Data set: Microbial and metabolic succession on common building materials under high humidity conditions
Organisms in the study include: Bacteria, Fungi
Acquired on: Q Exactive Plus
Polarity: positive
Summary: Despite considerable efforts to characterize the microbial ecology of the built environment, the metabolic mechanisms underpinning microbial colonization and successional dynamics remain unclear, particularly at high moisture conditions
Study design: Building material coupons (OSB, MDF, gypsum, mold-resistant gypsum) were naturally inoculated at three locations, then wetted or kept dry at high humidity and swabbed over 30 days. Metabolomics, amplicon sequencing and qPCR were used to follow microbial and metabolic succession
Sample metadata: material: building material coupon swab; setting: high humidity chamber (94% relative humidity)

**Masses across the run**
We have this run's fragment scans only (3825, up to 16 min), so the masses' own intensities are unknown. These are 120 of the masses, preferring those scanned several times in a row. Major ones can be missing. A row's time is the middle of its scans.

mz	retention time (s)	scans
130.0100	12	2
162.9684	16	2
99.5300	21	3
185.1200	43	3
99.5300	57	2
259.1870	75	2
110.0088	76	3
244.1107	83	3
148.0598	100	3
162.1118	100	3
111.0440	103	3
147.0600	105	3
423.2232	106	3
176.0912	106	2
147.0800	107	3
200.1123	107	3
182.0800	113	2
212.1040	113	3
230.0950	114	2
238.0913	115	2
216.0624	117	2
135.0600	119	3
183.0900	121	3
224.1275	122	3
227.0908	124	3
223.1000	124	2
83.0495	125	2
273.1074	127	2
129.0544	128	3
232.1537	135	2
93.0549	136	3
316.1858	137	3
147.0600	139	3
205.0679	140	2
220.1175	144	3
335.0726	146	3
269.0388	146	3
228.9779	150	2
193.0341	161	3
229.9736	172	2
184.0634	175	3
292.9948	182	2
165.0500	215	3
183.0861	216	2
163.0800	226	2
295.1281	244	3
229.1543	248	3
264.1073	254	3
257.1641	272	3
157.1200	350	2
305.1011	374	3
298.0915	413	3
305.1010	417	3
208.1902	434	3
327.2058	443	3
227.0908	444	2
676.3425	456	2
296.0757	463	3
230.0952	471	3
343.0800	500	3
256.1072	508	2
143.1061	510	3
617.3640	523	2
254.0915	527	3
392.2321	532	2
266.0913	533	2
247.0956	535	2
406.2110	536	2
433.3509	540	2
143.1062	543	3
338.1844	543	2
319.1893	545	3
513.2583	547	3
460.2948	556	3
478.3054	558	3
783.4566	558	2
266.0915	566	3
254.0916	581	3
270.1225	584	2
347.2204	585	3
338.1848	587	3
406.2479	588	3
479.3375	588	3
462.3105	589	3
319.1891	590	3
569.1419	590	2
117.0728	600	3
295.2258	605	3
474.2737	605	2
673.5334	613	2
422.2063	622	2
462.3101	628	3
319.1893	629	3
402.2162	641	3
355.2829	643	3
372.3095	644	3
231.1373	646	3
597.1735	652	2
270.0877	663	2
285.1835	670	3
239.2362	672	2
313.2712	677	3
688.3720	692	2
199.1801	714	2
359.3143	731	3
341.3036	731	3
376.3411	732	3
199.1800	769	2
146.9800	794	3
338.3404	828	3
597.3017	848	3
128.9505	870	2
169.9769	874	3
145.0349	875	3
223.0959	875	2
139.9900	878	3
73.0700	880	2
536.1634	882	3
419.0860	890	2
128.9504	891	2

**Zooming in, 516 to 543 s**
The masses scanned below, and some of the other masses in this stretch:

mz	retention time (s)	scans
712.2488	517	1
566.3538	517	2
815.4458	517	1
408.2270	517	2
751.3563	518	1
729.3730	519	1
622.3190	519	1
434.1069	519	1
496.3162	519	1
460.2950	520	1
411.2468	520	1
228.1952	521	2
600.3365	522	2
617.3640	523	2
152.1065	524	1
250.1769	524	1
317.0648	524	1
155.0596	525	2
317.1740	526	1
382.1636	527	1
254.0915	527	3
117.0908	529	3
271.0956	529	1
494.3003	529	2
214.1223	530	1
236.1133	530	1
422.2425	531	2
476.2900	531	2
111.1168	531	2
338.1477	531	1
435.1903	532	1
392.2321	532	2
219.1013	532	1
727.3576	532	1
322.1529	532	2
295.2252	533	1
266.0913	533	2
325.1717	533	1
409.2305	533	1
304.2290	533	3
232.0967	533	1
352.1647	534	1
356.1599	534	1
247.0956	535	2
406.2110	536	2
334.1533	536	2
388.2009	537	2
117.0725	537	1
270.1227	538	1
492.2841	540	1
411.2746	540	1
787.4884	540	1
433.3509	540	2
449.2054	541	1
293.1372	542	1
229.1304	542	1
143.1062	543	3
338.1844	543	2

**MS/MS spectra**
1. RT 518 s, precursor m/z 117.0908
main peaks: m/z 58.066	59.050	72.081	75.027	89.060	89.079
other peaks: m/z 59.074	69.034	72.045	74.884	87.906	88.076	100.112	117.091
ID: Tentative composition C6H13O2+. (p = 0.76).
Assigned peaks:
59.050 = C3H7O+ loss of C3H6O
69.034 = C4H5O+
89.060 = C4H9O2+ loss of C2H4
117.091 = C6H13O2+ precursor

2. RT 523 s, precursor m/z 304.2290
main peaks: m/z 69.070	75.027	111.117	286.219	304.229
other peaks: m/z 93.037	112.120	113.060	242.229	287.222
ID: Formula candidates: C16H34NO2S+, score 0.49. Losses from the precursor: H2O to 286.219. By mass alone: 111.117 C8H15+, 69.070 C5H9+.

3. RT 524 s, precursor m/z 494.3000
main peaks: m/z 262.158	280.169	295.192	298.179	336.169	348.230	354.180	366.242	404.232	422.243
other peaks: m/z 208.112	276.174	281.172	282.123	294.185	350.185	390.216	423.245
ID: Ion C29H40N3O4+, likely [M+H]+ of C29H39N3O4; structure open. (p = 0.95).
Assigned peaks:
208.112 = C15H14N+
262.158 = C19H20N+
276.174 = C20H22N+
280.169 = C19H22NO+
282.123 = C16H16N3O2+
294.185 = C20H24NO+
295.192 = C20H25NO+•
298.179 = C19H24NO2+
348.230 = C24H30NO+
350.185 = C21H24N3O2+
354.180 = C20H24N3O3+
366.242 = C24H32NO2+
390.216 = C24H28N3O2+
404.232 = C25H30N3O2+ loss of C4H10O2
422.243 = C25H32N3O3+ loss of C4H8O

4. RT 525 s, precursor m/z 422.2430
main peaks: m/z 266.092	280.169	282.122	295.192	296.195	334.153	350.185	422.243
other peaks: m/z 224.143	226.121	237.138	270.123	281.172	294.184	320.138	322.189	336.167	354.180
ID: Ion C25H32N3O3+, likely [M+H]+ of C25H31N3O3; structure open. (p = 0.97).
Assigned peaks:
224.143 = C16H18N+
237.138 = C16H17N2+
266.092 = C15H12N3O2+
270.123 = C15H16N3O2+
280.169 = C19H22NO+
282.122 = C16H16N3O2+
294.184 = C20H24NO+
295.192 = C20H25NO+•
320.138 = C19H18N3O2+
334.153 = C20H20N3O2+ loss of C5H12O
350.185 = C21H24N3O2+ loss of C4H8O
354.180 = C20H24N3O3+ loss of C5H8
422.243 = C25H32N3O3+ precursor

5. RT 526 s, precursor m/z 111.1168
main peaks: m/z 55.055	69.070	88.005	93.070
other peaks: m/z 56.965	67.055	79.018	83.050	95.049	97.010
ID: The ion is C8H15+. (p = 1.00).
Assigned peaks:
55.055 = C4H7+ loss of C4H8
67.055 = C5H7+ loss of C3H8
69.070 = C5H9+ loss of C3H6

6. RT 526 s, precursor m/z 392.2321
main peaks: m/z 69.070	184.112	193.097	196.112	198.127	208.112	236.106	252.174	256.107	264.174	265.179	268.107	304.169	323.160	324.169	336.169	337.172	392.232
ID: Ion C24H30N3O2+, likely [M+H]+ of C24H29N3O2; structure open. (p = 0.98). Class: Carboxylic acids and derivatives.
Possible structures for C24H29N3O2 [M+H]+ (probability):
Neoechinulin D, C=CC(C)(C)c1[nH]c2cc(CC=C(C)C)ccc2c1C=C1N=C(O)C(C)N=C1O (7%)
isoechinulin A, C=CC(C)(C)c1[nH]c2ccc(CC=C(C)C)cc2c1C=C1NC(=O)C(C)NC1=O (6%)
variecolorin G, C=CC(C)(C)c1[nH]c2c(CC=C(C)C)cccc2c1C=C1N=C(O)C(C)N=C1O (3%)
other (84%)
Assigned peaks:
69.070 = C5H9+
184.112 = C13H14N+
193.097 = C10H13N2O2+
196.112 = C14H14N+
198.127 = C14H16N+
208.112 = C15H14N+
236.106 = C16H14NO+
252.174 = C18H22N+
256.107 = C14H14N3O2+
264.174 = C19H22N+
268.107 = C15H14N3O2+
304.169 = C21H22NO+ loss of C3H8N2O
324.169 = C19H22N3O2+ loss of C5H8
336.169 = C20H22N3O2+ loss of C4H8
392.232 = C24H30N3O2+ precursor

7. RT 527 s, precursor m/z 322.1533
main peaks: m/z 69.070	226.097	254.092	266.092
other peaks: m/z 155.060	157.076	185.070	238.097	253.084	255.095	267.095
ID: The ion is C19H20N3O2+. (p = 1.00). Class: Indoles and derivatives. May be an in-source fragment.
Assigned peaks:
69.070 = C5H9+
155.060 = C10H7N2+
157.076 = C10H9N2+
226.097 = C13H12N3O+ loss of C6H8O
238.097 = C14H12N3O+ loss of C5H8O
254.092 = C14H12N3O2+ loss of C5H8
266.092 = C15H12N3O2+ loss of C4H8

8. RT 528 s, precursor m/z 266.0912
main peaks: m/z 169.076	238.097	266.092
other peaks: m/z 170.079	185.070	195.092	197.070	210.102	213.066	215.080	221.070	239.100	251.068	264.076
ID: The ion is C15H12N3O2+. May be an in-source fragment. (p = 0.97).
Assigned peaks:
169.076 = C11H9N2+ loss of C4H3NO2
185.070 = C11H9N2O+ loss of C4H3NO
195.092 = C13H11N2+ loss of C2HNO2
197.070 = C12H9N2O+ loss of C3H3NO
210.102 = C13H12N3+ loss of C2O2
213.066 = C12H9N2O2+ loss of C3H3N
221.070 = C14H9N2O+ loss of CH3NO
238.097 = C14H12N3O+ loss of CO
266.092 = C15H12N3O2+ precursor

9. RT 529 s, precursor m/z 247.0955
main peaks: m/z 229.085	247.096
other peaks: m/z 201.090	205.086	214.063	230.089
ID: Ion C14H15O4+, likely [M+H]+ of C14H14O4; structure open. (p = 0.98).
Possible structures for C14H14O4 [M+H]+ (probability):
Torachrysone, COc1cc(O)c2c(O)c(C(C)=O)c(C)cc2c1 (11%)
COc1cc(OC)c2c(O)c(C(C)=O)ccc2c1 (in silico) (9%)
1-(1-hydroxy-3,8-dimethoxynaphthalen-2-yl)ethanone, COc1cc2cccc(OC)c2c(O)c1C(C)=O (5%)
other (75%)
Assigned peaks:
201.090 = C13H13O2+ loss of CH2O2
205.086 = C12H13O3+ loss of C2H2O
229.085 = C14H13O3+ loss of H2O
247.096 = C14H15O4+ precursor

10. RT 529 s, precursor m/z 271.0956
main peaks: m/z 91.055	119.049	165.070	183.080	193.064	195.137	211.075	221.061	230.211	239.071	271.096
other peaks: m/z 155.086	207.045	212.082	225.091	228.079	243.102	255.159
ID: Ion C16H15O4+, likely [M+H]+ of C16H14O4; structure open. (p = 0.76).
Assigned peaks:
91.055 = C7H7+
119.049 = C8H7O+
155.086 = C12H11+
165.070 = C13H9+
183.080 = C13H11O+ loss of C3H4O3
193.064 = C14H9O+ loss of C2H6O3
211.075 = C14H11O2+ loss of C2H4O2
225.091 = C15H13O2+ loss of CH2O2
239.071 = C15H11O3+ loss of CH4O
243.102 = C15H15O3+ loss of CO
271.096 = C16H15O4+ precursor

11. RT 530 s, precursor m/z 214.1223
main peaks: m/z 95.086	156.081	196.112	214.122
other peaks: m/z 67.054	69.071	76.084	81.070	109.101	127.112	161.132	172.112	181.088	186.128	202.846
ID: Ion C14H16NO+, likely [M+H]+ of C14H15NO; structure open. (p = 0.87).
Possible structures for C14H15NO [M+H]+ (probability):
[6-[(1E)-3-methylbuta-1,3-dienyl]-1H-indol-3-yl]methanol, C=C(C)C=Cc1ccc2c(CO)c[nH]c2c1 (10%)
other (90%)
Assigned peaks:
67.054 = C5H7+
69.071 = C5H9+
81.070 = C6H9+
95.086 = C7H11+
109.101 = C8H13+
156.081 = C11H10N+ loss of C3H6O
172.112 = C12H14N+ loss of C2H2O
186.128 = C13H16N+ loss of CO
196.112 = C14H14N+ loss of H2O
214.122 = C14H16NO+ precursor

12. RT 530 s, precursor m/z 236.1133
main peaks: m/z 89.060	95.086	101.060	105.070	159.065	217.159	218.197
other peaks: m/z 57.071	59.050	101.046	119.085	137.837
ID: Tentatively triacetin, CC(=O)OCC(COC(C)=O)OC(C)=O (C9H14O6, [M+NH4]+). (p = 0.69).
Possible structures for C9H14O6 [M+NH4]+ (probability):
triacetin, CC(=O)OCC(COC(C)=O)OC(C)=O (69%)
1,1-diacetyloxypropan-2-yl acetate, CC(=O)OC(C)C(OC(C)=O)OC(C)=O (6%)
other (25%)
Assigned peaks:
57.071 = C4H9+
59.050 = C3H7O+
89.060 = C4H9O2+
95.086 = C7H11+
101.060 = C5H9O2+
105.070 = C8H9+
159.065 = C7H11O4+ loss of C2H7NO2

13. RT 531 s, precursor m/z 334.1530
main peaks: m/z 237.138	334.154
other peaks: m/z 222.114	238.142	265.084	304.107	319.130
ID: The ion is C20H20N3O2+. May be an in-source fragment. (p = 0.95).
Assigned peaks:
237.138 = C16H17N2+ loss of C4H3NO2
304.107 = C18H14N3O2+ loss of C2H6
319.130 = C19H17N3O2+•
334.154 = C20H20N3O2+ precursor

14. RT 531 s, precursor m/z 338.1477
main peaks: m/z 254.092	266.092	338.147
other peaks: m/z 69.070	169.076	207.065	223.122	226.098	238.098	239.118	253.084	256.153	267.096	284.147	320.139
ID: Tentative composition C19H20N3O3+. May be an in-source fragment. (p = 0.76).
Assigned peaks:
69.070 = C5H9+
169.076 = C11H9N2+
223.122 = C15H15N2+
226.098 = C13H12N3O+
238.098 = C14H12N3O+
239.118 = C15H15N2O+ loss of C4H5NO2
254.092 = C14H12N3O2+ loss of C5H8O
266.092 = C15H12N3O2+ loss of C4H8O
320.139 = C19H18N3O2+ loss of H2O
338.147 = C19H20N3O3+ precursor

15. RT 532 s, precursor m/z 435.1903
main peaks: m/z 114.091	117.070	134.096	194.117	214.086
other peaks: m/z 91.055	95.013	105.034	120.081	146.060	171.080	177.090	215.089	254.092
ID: The ion is C25H27N2O5+. (p = 1.00). Class: Carboxylic acids and derivatives.
Assigned peaks:
91.055 = C7H7+
95.013 = C5H3O2+
114.091 = C6H12NO+
117.070 = C9H9+
134.096 = C9H12N+
171.080 = C12H11O+
177.090 = C11H13O2+
194.117 = C11H16NO2+
214.086 = C13H12NO2+

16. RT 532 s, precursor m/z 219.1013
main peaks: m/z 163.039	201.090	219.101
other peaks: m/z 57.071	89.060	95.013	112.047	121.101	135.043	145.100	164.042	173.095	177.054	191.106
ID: The ion is C13H15O3+. (p = 1.00).
Assigned peaks:
95.013 = C5H3O2+
163.039 = C9H7O3+ loss of C4H8
173.095 = C12H13O+ loss of CH2O2
177.054 = C10H9O3+ loss of C3H6
191.106 = C12H15O2+ loss of CO
201.090 = C13H13O2+ loss of H2O
219.101 = C13H15O3+ precursor

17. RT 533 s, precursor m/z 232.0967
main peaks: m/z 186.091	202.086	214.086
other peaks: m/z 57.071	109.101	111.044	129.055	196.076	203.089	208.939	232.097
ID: Ion C13H14NO3+, likely [M+H]+ of C13H13NO3; structure open. (p = 0.74).
Assigned peaks:
186.091 = C12H12NO+ loss of CH2O2
196.076 = C13H10NO+ loss of 2 H2O
202.086 = C12H12NO2+ loss of CH2O
214.086 = C13H12NO2+ loss of H2O
232.097 = C13H14NO3+ precursor

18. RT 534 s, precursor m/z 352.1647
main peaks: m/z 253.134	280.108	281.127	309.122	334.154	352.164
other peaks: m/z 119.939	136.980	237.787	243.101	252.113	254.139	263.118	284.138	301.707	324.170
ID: The ion is C20H22N3O3+. (p = 1.00).
Possible structures for C20H21N3O3 [M+H]+ (probability):
Cycloechinulin, COc1ccc2c3c([nH]c2c1)C(C)(C)C=CN1C(=O)C(C)NC(=O)C1=C3 (24%)
other (76%)
Assigned peaks:
243.101 = C15H15O3+
252.113 = C15H14N3O+
253.134 = C16H17N2O+ loss of C4H5NO2
263.118 = C17H15N2O+ loss of C3H7NO2
280.108 = C16H14N3O2+ loss of C4H8O
281.127 = C17H17N2O2+ loss of C3H5NO
309.122 = C18H17N2O3+ loss of C2H5N
324.170 = C19H22N3O2+ loss of CO
334.154 = C20H20N3O2+ loss of H2O
352.164 = C20H22N3O3+ precursor

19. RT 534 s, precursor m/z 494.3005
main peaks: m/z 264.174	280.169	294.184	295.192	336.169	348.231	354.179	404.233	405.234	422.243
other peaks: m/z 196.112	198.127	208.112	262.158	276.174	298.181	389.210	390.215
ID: Ion C29H40N3O4+, likely [M+H]+ of C29H39N3O4; structure open. (p = 0.93).
Assigned peaks:
196.112 = C14H14N+
198.127 = C14H16N+
208.112 = C15H14N+
262.158 = C19H20N+
264.174 = C19H22N+
276.174 = C20H22N+
280.169 = C19H22NO+
294.184 = C20H24NO+
295.192 = C20H25NO+•
298.181 = C19H24NO2+
336.169 = C20H22N3O2+
348.231 = C24H30NO+
404.233 = C25H30N3O2+ loss of C4H10O2
422.243 = C25H32N3O3+ loss of C4H8O

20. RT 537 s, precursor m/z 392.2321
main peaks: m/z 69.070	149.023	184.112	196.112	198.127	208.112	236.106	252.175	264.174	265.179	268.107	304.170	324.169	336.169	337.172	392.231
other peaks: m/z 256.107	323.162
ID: Ion C24H30N3O2+, likely [M+H]+ of C24H29N3O2; structure open. (p = 0.99). Class: Carboxylic acids and derivatives.
Possible structures for C24H29N3O2 [M+H]+ (probability):
Neoechinulin D, C=CC(C)(C)c1[nH]c2cc(CC=C(C)C)ccc2c1C=C1N=C(O)C(C)N=C1O (7%)
isoechinulin A, C=CC(C)(C)c1[nH]c2ccc(CC=C(C)C)cc2c1C=C1NC(=O)C(C)NC1=O (6%)
variecolorin G, C=CC(C)(C)c1[nH]c2c(CC=C(C)C)cccc2c1C=C1N=C(O)C(C)N=C1O (3%)
other (84%)
Assigned peaks:
69.070 = C5H9+
184.112 = C13H14N+
196.112 = C14H14N+
198.127 = C14H16N+
208.112 = C15H14N+
236.106 = C16H14NO+
252.175 = C18H22N+
264.174 = C19H22N+
268.107 = C15H14N3O2+
304.170 = C21H22NO+ loss of C3H8N2O
323.162 = C19H21N3O2+•
336.169 = C20H22N3O2+ loss of C4H8
392.231 = C24H30N3O2+ precursor

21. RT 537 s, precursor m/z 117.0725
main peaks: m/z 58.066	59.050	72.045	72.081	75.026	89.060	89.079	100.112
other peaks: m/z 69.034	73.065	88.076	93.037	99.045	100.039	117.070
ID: Losses from the precursor: C3H6 to 75.026.

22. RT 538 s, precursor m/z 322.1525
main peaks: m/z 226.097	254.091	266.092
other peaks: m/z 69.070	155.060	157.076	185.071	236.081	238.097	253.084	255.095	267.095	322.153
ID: The ion is C19H20N3O2+. (p = 1.00). Class: Indoles and derivatives. May be an in-source fragment.
Assigned peaks:
69.070 = C5H9+
155.060 = C10H7N2+
226.097 = C13H12N3O+ loss of C6H8O
254.091 = C14H12N3O2+ loss of C5H8
266.092 = C15H12N3O2+ loss of C4H8
322.153 = C19H20N3O2+ precursor

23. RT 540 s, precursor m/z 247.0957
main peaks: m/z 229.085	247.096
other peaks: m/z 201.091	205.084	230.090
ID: The ion is C14H15O4+. May be an in-source fragment. (p = 0.98).
Assigned peaks:
201.091 = C13H13O2+ loss of CH2O2
229.085 = C14H13O3+ loss of H2O
247.096 = C14H15O4+ precursor

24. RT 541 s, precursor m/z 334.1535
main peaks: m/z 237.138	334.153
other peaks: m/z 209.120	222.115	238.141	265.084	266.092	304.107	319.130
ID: The ion is C20H20N3O2+. May be an in-source fragment. (p = 0.96).
Assigned peaks:
237.138 = C16H17N2+ loss of C4H3NO2
304.107 = C18H14N3O2+ loss of C2H6
334.153 = C20H20N3O2+ precursor

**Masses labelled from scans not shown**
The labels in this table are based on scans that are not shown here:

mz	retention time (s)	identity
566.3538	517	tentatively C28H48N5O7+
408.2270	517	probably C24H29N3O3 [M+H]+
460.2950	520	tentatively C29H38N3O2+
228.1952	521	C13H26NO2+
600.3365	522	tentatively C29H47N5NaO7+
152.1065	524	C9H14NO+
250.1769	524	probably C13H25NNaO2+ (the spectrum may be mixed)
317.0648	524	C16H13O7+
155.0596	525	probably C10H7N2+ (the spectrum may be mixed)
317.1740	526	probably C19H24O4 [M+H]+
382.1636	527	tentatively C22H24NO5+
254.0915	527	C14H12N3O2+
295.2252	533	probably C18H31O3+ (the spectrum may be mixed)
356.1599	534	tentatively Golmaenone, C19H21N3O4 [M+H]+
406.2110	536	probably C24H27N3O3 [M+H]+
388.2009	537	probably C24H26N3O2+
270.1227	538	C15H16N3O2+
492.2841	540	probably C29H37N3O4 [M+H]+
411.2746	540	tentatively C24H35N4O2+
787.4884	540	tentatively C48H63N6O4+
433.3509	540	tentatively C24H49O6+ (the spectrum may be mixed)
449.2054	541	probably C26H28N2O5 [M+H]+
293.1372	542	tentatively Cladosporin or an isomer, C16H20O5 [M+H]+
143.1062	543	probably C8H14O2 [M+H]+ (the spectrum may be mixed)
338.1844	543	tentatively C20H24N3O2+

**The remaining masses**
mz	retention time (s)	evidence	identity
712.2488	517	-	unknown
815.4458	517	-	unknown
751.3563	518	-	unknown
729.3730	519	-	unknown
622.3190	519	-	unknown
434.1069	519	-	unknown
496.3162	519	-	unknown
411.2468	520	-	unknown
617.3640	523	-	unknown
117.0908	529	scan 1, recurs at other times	tentatively C6H13O2+ (perhaps background, or a peak's tail)
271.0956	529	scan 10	probably C16H14O4 [M+H]+
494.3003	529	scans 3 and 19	probably C29H39N3O4 [M+H]+
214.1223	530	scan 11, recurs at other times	probably C14H15NO [M+H]+ (perhaps background, or a peak's tail)
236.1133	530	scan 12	tentatively triacetin, C9H14O6 [M+NH4]+
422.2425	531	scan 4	probably C25H31N3O3 [M+H]+
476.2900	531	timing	probably [M+H-H2O]+ of the molecule that gives 494.3003 (C29H39N3O4)
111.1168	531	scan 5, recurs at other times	C8H15+ (perhaps background, or a peak's tail)
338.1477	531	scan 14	tentatively C19H20N3O3+
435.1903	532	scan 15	C25H27N2O5+
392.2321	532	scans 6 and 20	probably C24H29N3O2 [M+H]+
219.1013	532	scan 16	C13H15O3+
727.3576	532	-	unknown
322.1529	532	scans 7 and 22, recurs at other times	C19H20N3O2+ (perhaps background, or a peak's tail)
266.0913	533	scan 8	C15H12N3O2+
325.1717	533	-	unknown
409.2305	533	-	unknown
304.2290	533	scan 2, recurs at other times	unknown (perhaps background, or a peak's tail)
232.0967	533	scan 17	probably C13H13NO3 [M+H]+
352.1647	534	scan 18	C20H22N3O3+
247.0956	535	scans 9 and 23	probably C14H14O4 [M+H]+
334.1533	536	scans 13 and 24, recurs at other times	probably C20H20N3O2+ (perhaps background, or a peak's tail)
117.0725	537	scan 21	unknown
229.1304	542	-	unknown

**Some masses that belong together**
- At 529 s, 2 masses probably come from one molecule, C29H39N3O4: 494.3003 [M+H]+ and 476.2900 [M+H-H2O]+.